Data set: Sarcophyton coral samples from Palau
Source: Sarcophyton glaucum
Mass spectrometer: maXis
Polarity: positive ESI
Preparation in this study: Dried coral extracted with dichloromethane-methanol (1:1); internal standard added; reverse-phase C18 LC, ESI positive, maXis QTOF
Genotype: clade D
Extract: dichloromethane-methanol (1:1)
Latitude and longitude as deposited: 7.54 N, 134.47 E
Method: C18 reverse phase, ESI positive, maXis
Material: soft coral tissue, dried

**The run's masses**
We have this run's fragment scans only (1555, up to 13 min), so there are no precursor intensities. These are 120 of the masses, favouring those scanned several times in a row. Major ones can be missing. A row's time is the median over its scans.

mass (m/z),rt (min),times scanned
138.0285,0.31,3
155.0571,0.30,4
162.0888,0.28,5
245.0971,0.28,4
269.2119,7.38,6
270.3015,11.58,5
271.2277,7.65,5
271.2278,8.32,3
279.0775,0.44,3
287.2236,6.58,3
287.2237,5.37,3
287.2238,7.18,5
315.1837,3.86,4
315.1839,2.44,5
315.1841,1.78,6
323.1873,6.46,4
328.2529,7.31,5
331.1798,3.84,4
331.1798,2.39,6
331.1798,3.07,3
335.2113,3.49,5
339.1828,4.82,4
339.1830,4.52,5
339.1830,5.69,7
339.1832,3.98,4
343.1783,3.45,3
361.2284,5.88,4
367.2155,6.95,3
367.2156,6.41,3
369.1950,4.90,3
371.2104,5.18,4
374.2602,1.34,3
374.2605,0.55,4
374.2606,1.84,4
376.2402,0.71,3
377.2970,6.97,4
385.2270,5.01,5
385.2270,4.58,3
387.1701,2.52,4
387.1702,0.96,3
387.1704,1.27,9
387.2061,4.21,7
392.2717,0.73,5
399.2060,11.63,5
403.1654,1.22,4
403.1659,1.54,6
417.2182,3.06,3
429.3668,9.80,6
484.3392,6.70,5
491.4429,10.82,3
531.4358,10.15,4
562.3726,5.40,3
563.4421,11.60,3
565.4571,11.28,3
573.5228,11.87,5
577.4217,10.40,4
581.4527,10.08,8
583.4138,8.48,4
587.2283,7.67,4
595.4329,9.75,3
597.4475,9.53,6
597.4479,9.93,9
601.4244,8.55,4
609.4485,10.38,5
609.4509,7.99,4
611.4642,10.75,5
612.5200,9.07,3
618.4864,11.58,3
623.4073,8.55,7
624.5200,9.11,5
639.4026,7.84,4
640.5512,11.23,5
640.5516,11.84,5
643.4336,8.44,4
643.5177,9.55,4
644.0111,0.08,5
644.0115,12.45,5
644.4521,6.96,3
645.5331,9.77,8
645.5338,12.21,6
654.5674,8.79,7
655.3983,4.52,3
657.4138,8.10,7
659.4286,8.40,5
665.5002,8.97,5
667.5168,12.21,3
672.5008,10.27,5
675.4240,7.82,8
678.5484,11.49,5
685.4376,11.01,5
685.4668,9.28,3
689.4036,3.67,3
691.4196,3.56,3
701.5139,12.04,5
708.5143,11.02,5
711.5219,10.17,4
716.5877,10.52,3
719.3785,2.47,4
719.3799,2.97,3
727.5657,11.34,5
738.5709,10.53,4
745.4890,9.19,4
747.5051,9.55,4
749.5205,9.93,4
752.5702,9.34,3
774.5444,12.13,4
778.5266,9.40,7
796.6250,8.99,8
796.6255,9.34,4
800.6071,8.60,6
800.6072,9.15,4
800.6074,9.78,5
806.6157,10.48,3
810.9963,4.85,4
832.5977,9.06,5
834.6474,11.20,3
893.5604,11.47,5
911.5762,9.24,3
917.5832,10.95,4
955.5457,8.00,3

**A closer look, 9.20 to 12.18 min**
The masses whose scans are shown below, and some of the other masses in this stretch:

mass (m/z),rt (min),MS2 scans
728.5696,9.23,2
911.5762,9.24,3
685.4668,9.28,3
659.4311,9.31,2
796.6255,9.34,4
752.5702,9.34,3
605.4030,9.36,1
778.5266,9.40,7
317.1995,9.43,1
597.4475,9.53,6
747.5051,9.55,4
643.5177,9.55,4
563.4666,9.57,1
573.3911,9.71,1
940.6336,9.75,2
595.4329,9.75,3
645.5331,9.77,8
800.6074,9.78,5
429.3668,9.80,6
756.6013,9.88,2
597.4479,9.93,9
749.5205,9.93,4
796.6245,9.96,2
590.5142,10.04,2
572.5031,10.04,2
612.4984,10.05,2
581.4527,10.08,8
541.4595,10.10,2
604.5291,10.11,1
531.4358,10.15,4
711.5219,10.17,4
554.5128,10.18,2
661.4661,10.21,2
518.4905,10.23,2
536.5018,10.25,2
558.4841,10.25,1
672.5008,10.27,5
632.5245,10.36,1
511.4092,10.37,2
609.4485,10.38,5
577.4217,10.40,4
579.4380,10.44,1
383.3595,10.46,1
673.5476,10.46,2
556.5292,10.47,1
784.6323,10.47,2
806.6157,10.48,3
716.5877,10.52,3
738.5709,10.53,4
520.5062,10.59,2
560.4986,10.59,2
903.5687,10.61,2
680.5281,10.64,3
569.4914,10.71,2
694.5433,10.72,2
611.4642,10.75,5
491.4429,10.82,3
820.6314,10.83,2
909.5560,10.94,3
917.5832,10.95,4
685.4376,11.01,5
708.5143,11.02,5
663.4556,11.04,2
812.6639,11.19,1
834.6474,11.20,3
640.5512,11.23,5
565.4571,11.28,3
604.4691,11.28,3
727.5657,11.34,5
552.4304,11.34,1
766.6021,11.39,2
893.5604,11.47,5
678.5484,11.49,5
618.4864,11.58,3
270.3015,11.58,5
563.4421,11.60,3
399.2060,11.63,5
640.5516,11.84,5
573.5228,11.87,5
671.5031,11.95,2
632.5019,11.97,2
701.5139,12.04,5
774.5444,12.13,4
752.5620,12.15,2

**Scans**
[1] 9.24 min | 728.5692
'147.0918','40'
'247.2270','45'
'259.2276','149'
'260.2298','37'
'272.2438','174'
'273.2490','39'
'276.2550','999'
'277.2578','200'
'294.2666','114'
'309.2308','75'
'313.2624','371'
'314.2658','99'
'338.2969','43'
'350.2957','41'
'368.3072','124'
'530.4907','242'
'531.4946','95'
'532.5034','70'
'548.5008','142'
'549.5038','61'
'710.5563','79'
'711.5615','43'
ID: Ion formula probably C41H78NO9+.

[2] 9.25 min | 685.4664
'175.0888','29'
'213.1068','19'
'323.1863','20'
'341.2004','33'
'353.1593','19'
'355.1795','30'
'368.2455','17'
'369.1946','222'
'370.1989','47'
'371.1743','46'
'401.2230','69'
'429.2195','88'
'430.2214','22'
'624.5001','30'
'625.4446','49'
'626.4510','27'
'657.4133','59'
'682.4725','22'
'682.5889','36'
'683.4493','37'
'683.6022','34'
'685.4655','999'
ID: Precursor loses C2H4O2 to 625.4446.

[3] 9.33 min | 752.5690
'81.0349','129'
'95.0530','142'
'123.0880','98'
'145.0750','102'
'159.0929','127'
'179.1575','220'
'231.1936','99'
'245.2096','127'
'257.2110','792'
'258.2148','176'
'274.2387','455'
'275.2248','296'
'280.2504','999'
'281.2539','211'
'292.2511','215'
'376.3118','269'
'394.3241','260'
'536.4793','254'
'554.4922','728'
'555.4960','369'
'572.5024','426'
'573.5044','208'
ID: Precursor loses C6H12O6 to 572.5024.

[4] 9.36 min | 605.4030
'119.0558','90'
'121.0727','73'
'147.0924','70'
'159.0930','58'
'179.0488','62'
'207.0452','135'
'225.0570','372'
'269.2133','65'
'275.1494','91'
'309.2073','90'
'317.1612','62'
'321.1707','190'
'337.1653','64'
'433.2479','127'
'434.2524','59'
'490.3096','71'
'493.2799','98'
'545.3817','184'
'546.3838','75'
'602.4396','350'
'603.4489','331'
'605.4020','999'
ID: Precursor loses C2H4O2 to 545.3817.

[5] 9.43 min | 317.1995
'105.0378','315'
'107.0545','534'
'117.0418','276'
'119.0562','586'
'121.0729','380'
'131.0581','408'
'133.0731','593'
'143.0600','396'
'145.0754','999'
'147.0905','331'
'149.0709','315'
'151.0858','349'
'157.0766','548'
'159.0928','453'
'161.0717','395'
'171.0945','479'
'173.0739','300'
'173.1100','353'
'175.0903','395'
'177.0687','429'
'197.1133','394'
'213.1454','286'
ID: By mass alone: 143.0600 C9H7N2+.

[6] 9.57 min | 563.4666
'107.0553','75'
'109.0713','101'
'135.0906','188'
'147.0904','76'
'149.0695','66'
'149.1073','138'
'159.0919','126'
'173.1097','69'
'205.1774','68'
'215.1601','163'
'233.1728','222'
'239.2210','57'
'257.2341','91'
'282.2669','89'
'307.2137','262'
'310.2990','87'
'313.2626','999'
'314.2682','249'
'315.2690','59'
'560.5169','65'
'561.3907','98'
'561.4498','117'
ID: By mass alone: 149.1073 C9H13N2+.

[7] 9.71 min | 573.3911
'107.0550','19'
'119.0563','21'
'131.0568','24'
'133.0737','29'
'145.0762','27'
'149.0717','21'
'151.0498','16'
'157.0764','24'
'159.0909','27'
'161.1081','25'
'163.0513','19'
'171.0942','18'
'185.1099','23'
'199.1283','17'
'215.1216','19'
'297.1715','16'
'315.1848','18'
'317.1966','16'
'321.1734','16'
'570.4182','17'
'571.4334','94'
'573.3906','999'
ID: By mass alone: 145.0762 C9H9N2+.

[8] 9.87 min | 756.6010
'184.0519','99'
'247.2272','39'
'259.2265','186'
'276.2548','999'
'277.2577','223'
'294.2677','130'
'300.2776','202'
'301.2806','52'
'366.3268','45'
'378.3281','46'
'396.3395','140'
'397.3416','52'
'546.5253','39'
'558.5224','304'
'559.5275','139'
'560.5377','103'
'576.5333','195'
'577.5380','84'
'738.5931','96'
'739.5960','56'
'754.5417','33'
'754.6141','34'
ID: Ion formula probably C43H82NO9+. A better scan would help confirm this.

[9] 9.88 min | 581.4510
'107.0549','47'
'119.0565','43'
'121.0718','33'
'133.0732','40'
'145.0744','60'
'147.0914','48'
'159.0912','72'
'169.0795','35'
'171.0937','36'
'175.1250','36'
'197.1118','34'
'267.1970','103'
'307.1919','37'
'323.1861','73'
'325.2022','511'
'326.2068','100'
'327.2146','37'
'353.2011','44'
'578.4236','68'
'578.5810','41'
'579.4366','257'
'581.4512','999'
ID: Unknown.

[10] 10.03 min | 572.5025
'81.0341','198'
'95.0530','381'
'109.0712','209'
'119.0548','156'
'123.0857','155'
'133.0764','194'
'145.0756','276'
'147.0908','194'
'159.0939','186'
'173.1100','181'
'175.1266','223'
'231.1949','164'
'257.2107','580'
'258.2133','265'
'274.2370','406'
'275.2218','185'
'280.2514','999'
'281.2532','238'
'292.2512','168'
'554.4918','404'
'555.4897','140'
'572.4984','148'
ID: Precursor loses H2O to 554.4918. By mass alone: 145.0756 C9H9N2+.

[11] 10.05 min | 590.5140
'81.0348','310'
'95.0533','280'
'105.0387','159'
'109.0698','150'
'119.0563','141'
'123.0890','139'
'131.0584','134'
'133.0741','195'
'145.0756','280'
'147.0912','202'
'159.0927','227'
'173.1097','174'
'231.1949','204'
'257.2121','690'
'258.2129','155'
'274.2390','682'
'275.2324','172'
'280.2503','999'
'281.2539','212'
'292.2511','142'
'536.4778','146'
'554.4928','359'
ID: Precursor loses 2 H2O to 554.4928. By mass alone: 145.0756 C9H9N2+.

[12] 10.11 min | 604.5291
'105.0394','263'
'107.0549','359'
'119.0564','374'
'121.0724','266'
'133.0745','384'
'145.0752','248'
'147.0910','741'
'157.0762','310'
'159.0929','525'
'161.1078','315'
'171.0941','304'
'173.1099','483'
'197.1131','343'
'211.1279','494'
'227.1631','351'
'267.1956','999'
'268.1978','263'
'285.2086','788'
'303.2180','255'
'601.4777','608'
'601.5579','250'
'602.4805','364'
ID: By mass alone: 161.1078 C10H13N2+.

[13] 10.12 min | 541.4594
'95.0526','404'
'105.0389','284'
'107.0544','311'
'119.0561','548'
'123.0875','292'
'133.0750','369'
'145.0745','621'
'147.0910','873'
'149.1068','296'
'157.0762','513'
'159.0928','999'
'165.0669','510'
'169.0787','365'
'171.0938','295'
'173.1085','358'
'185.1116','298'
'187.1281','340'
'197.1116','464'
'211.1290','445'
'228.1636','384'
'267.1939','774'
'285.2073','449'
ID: By mass alone: 149.1068 C9H13N2+.

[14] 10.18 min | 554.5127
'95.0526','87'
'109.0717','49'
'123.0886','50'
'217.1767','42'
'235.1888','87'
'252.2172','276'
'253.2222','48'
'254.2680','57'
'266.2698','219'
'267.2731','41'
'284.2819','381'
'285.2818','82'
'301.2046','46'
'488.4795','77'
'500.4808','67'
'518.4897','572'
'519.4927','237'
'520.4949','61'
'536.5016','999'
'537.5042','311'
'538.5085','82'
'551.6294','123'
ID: Precursor loses H2O to 536.5016, 2 H2O to 518.4897.

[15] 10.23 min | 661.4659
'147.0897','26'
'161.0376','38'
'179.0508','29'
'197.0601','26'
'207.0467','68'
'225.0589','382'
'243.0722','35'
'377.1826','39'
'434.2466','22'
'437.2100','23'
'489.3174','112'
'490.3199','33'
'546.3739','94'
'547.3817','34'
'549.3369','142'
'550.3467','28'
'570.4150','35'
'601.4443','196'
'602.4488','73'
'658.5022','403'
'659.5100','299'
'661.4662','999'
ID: Ion formula probably C37H66NaO8+.

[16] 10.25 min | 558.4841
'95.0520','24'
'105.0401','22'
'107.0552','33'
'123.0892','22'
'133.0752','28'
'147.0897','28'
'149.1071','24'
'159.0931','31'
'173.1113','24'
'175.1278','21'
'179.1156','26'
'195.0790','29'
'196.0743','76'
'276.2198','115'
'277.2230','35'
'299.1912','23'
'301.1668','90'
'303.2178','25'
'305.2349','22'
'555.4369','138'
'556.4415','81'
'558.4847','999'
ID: By mass alone: 149.1071 C9H13N2+.

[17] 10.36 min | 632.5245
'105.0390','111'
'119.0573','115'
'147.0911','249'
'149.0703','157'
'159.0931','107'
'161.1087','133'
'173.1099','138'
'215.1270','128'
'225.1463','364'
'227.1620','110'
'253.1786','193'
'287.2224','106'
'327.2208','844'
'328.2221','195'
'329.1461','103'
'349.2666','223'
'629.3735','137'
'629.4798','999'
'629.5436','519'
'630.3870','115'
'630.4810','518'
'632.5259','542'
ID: No confident match or formula.

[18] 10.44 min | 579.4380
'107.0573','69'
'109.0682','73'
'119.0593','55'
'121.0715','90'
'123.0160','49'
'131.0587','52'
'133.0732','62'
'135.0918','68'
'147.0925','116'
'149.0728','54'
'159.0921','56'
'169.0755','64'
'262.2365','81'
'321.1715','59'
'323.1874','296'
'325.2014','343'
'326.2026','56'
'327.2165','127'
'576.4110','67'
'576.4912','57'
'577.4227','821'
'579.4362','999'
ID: By mass alone: 135.0918 C8H11N2+.

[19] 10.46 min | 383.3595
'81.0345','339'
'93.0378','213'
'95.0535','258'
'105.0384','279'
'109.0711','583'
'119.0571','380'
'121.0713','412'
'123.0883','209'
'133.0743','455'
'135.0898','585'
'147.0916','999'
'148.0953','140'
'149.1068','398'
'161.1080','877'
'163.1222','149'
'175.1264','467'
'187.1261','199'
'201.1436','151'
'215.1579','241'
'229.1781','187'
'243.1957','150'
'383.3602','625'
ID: By mass alone: 149.1068 C9H13N2+.

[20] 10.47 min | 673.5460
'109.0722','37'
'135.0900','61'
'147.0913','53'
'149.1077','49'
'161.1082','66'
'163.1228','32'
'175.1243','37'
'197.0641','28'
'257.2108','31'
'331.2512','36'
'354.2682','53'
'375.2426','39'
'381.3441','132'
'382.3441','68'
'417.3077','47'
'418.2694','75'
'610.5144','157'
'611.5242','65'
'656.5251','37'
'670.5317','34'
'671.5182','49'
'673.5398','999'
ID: By mass alone: 163.1228 C10H15N2+, 149.1077 C9H13N2+.

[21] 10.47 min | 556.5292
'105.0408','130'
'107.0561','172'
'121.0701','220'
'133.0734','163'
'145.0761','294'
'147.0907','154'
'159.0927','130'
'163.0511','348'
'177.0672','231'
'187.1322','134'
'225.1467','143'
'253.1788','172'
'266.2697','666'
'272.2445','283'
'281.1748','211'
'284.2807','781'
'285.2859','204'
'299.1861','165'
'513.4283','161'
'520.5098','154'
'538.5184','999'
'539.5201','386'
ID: Precursor loses H2O to 538.5184. By mass alone: 145.0761 C9H9N2+.

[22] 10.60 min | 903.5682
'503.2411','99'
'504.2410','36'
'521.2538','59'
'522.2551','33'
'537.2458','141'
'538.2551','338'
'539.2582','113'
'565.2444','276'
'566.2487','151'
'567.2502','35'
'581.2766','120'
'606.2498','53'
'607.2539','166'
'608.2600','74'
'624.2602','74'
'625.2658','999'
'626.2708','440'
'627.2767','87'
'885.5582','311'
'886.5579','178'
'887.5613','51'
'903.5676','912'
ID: [M+H]+ of C55H74N4O7; a weak lead is C=Cc1c(C)c2cc3nc(c4c5nc(cc6[nH]c(cc1[nH]2)c(C)c6CC)C(C)=C5C(=O)OC4(O)C(=O)OC)C(CCC(=O)OCC=C(C)CCCC(C)CCCC(C)CCCC(C)C)C3C or something close to it. A better scan would help confirm this. Confidence 0.56.
Peak formulas, by exact mass:
m/z 537.2458 C29H35N3O7+•
m/z 538.2551 C29H36N3O7+
m/z 565.2444 C33H33N4O5+
m/z 581.2766 C34H37N4O5+
m/z 606.2498 C37H36NO7+
m/z 607.2539 C35H35N4O6+
m/z 625.2658 C35H37N4O7+
m/z 886.5579 C55H74N4O6+•
m/z 903.5676 C55H75N4O7+ (precursor)

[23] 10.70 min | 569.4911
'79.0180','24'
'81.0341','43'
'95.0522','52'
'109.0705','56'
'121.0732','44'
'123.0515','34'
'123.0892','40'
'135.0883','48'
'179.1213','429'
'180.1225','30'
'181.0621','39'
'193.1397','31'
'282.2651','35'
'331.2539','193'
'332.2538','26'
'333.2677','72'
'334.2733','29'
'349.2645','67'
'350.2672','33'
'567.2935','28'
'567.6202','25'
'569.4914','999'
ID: By mass alone: 81.0341 C5H5O+, 79.0180 C5H3O+.

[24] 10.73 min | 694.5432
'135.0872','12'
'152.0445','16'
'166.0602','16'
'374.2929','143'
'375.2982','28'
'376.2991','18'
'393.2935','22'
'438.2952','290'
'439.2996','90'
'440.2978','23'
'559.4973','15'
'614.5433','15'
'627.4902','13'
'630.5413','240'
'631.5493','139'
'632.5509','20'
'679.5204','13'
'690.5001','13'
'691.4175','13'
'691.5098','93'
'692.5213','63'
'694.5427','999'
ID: Likely inorganic or metal-containing ion. A better scan would help confirm this. Confidence 0.77.

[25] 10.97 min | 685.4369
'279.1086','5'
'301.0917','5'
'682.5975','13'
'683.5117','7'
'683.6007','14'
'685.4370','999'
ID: The ion is C42H63NaO4P+. Another ion of the same compound would help confirm this.

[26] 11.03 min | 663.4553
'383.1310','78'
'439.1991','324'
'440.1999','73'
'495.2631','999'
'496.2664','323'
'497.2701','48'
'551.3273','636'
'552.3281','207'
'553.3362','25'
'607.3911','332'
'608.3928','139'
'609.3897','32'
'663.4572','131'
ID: Neutral formula C42H63O4P ([M+H]+); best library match Tris(2,4-di-tert-butylphenyl)phosphate, SMILES CC(C)(C)c1cc(C(C)(C)C)ccc1OP(=O)(Oc1ccc(C(C)(C)C)cc1C(C)(C)C)Oc1ccc(C(C)(C)C)cc1C(C)(C)C. Compound class: Organic acids and derivatives / Organic phosphoric acids and derivatives.
Peak formulas, by exact mass:
m/z 551.3273 C34H48O4P+ (loss of C8H16)
m/z 607.3911 C38H56O4P+ (loss of C4H8)
m/z 663.4572 C42H64O4P+ (precursor)

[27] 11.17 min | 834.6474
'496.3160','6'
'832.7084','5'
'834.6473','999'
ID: Ion formula probably C47H89NNaO9+. Another ion of the same compound would help confirm this.

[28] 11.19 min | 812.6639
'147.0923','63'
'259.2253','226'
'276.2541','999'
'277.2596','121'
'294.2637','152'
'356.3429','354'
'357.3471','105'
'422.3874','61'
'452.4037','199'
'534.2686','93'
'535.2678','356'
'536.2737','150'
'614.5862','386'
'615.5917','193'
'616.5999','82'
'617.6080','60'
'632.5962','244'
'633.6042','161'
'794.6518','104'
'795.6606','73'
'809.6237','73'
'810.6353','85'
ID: Likely the lipid HexCer 41:2;O3 (C47H89NO9, [M+H]+). Confidence 0.73.
Peak formulas, by exact mass:
m/z 276.2541 C15H34NO3+
m/z 356.3429 C26H44+•
m/z 614.5862 C41H76NO2+ (loss of C6H14O7)
m/z 632.5962 C41H78NO3+ (loss of C6H12O6)
m/z 794.6518 C47H88NO8+ (loss of H2O)

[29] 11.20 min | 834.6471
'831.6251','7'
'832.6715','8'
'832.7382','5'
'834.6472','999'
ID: Comes out with scan 28, and the two masses fit one molecule, C47H89NO9, as [M+H]+ there and [M+Na]+ here. So this ion is probably C47H89NNaO9+.

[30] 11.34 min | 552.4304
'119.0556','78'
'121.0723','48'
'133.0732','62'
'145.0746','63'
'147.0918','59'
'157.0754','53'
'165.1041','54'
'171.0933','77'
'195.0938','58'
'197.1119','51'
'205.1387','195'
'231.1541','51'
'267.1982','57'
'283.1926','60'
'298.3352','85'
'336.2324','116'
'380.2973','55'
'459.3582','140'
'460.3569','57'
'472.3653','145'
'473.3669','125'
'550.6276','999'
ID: No confident match or formula.

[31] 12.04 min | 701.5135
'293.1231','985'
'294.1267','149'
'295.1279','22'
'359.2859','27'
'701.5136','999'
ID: Tentative formulas, best first: C38H73N2O7S+ 0.14.

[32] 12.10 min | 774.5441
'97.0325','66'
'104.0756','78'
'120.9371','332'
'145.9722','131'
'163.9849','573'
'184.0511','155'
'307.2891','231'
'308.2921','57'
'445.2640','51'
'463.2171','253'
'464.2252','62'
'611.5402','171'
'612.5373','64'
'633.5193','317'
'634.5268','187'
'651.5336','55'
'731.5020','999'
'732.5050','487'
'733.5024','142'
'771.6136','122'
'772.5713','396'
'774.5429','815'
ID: Ion formula probably C43H78NNaO7P+. Another ion of the same compound would help confirm this.

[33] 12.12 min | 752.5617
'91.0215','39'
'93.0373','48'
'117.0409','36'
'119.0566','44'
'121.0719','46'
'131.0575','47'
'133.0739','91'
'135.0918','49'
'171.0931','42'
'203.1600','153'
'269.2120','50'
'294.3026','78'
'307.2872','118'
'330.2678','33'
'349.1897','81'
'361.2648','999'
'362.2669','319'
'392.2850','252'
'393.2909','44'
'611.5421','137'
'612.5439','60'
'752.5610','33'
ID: A weak lead: PE O-38:5, C43H78NO7P, [M+H]+. A better scan would help confirm this. Confidence 0.68.
Peak formulas, by exact mass:
m/z 269.2120 C16H29O3+
m/z 611.5421 C41H71O3+ (loss of C2H8NO4P)
m/z 752.5610 C43H79NO7P+ (precursor)

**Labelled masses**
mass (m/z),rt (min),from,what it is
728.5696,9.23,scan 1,tentatively C41H78NO9+
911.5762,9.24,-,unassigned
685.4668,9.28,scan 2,unassigned
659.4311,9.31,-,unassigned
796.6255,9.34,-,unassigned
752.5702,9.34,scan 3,unassigned
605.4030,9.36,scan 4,unassigned
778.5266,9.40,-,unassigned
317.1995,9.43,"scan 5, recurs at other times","unassigned (perhaps background, or a peak's tail)"
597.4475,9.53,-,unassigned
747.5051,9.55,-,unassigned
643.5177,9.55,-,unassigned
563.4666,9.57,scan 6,unassigned
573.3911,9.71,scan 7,unassigned
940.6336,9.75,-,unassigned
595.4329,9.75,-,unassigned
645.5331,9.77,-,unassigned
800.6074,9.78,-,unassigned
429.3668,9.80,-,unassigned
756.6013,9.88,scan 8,tentatively C43H82NO9+
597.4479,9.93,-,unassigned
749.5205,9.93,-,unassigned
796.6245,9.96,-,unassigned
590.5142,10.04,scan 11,unassigned
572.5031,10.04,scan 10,unassigned
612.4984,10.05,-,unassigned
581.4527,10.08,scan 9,unassigned
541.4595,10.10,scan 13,unassigned
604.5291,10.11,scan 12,unassigned
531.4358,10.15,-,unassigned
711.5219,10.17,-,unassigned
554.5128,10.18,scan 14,unassigned
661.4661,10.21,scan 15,tentatively C37H66NaO8+
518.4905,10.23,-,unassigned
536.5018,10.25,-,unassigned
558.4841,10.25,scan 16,unassigned
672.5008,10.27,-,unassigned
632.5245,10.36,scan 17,unassigned
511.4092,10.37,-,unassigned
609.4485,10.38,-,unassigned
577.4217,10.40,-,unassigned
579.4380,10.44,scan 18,unassigned
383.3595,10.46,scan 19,unassigned
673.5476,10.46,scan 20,unassigned
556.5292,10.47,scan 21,unassigned
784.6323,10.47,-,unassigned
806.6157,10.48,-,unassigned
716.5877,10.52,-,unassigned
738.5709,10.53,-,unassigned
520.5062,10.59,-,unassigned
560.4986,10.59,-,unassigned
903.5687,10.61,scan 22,"tentatively C=Cc1c(C)c2cc3nc(c4c5nc(cc6[nH]c(cc1[nH]2)c(C)c6CC)C(C)=C5C(=O)OC4(O)C(=O)OC)C(CCC(=O)OCC=C(C)CCCC(C)CCCC(C)CCCC(C)C)C3C or an isomer, C55H74N4O7 [M+H]+"
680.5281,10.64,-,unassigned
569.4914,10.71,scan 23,unassigned
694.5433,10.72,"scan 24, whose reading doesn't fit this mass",unassigned
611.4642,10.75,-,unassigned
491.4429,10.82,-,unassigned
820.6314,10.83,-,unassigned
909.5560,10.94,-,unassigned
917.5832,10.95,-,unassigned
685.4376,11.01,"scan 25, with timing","probably [M+Na]+ of the molecule that gives 663.4556 (putatively Tris(2,4-di-tert-butylphenyl)phosphate), usually a lab contaminant"
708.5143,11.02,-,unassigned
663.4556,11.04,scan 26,"putatively Tris(2,4-di-tert-butylphenyl)phosphate, C42H63O4P [M+H]+, usually a lab contaminant"
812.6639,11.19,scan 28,"likely HexCer 41:2;O3, C47H89NO9 [M+H]+"
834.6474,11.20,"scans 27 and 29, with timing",probably [M+Na]+ of the molecule that gives 812.6639 (likely HexCer 41:2;O3)
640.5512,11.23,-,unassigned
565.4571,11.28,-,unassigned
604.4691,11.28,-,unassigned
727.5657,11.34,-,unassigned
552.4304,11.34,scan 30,unassigned
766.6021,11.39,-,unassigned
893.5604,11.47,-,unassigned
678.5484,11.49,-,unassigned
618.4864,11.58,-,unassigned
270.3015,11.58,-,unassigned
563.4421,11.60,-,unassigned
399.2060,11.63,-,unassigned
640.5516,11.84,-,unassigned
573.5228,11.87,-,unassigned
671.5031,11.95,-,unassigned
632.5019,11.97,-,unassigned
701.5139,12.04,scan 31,unassigned
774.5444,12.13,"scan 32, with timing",probably [M+Na]+ of the molecule that gives 752.5620 (tentatively PE O-38:5)
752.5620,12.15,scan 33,"tentatively PE O-38:5, C43H78NO7P [M+H]+"

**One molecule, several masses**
- At 11.04 min, 2 masses probably come from one molecule, putatively Tris(2,4-di-tert-butylphenyl)phosphate (C42H63O4P), usually a lab contaminant: 663.4556 [M+H]+ and 685.4376 [M+Na]+.
- At 11.19 min, 2 masses probably come from one molecule, likely HexCer 41:2;O3 (C47H89NO9): 812.6639 [M+H]+ and 834.6474 [M+Na]+.
- At 12.15 min, 2 masses probably come from one molecule, tentatively PE O-38:5 (C43H78NO7P): 752.5620 [M+H]+ and 774.5444 [M+Na]+.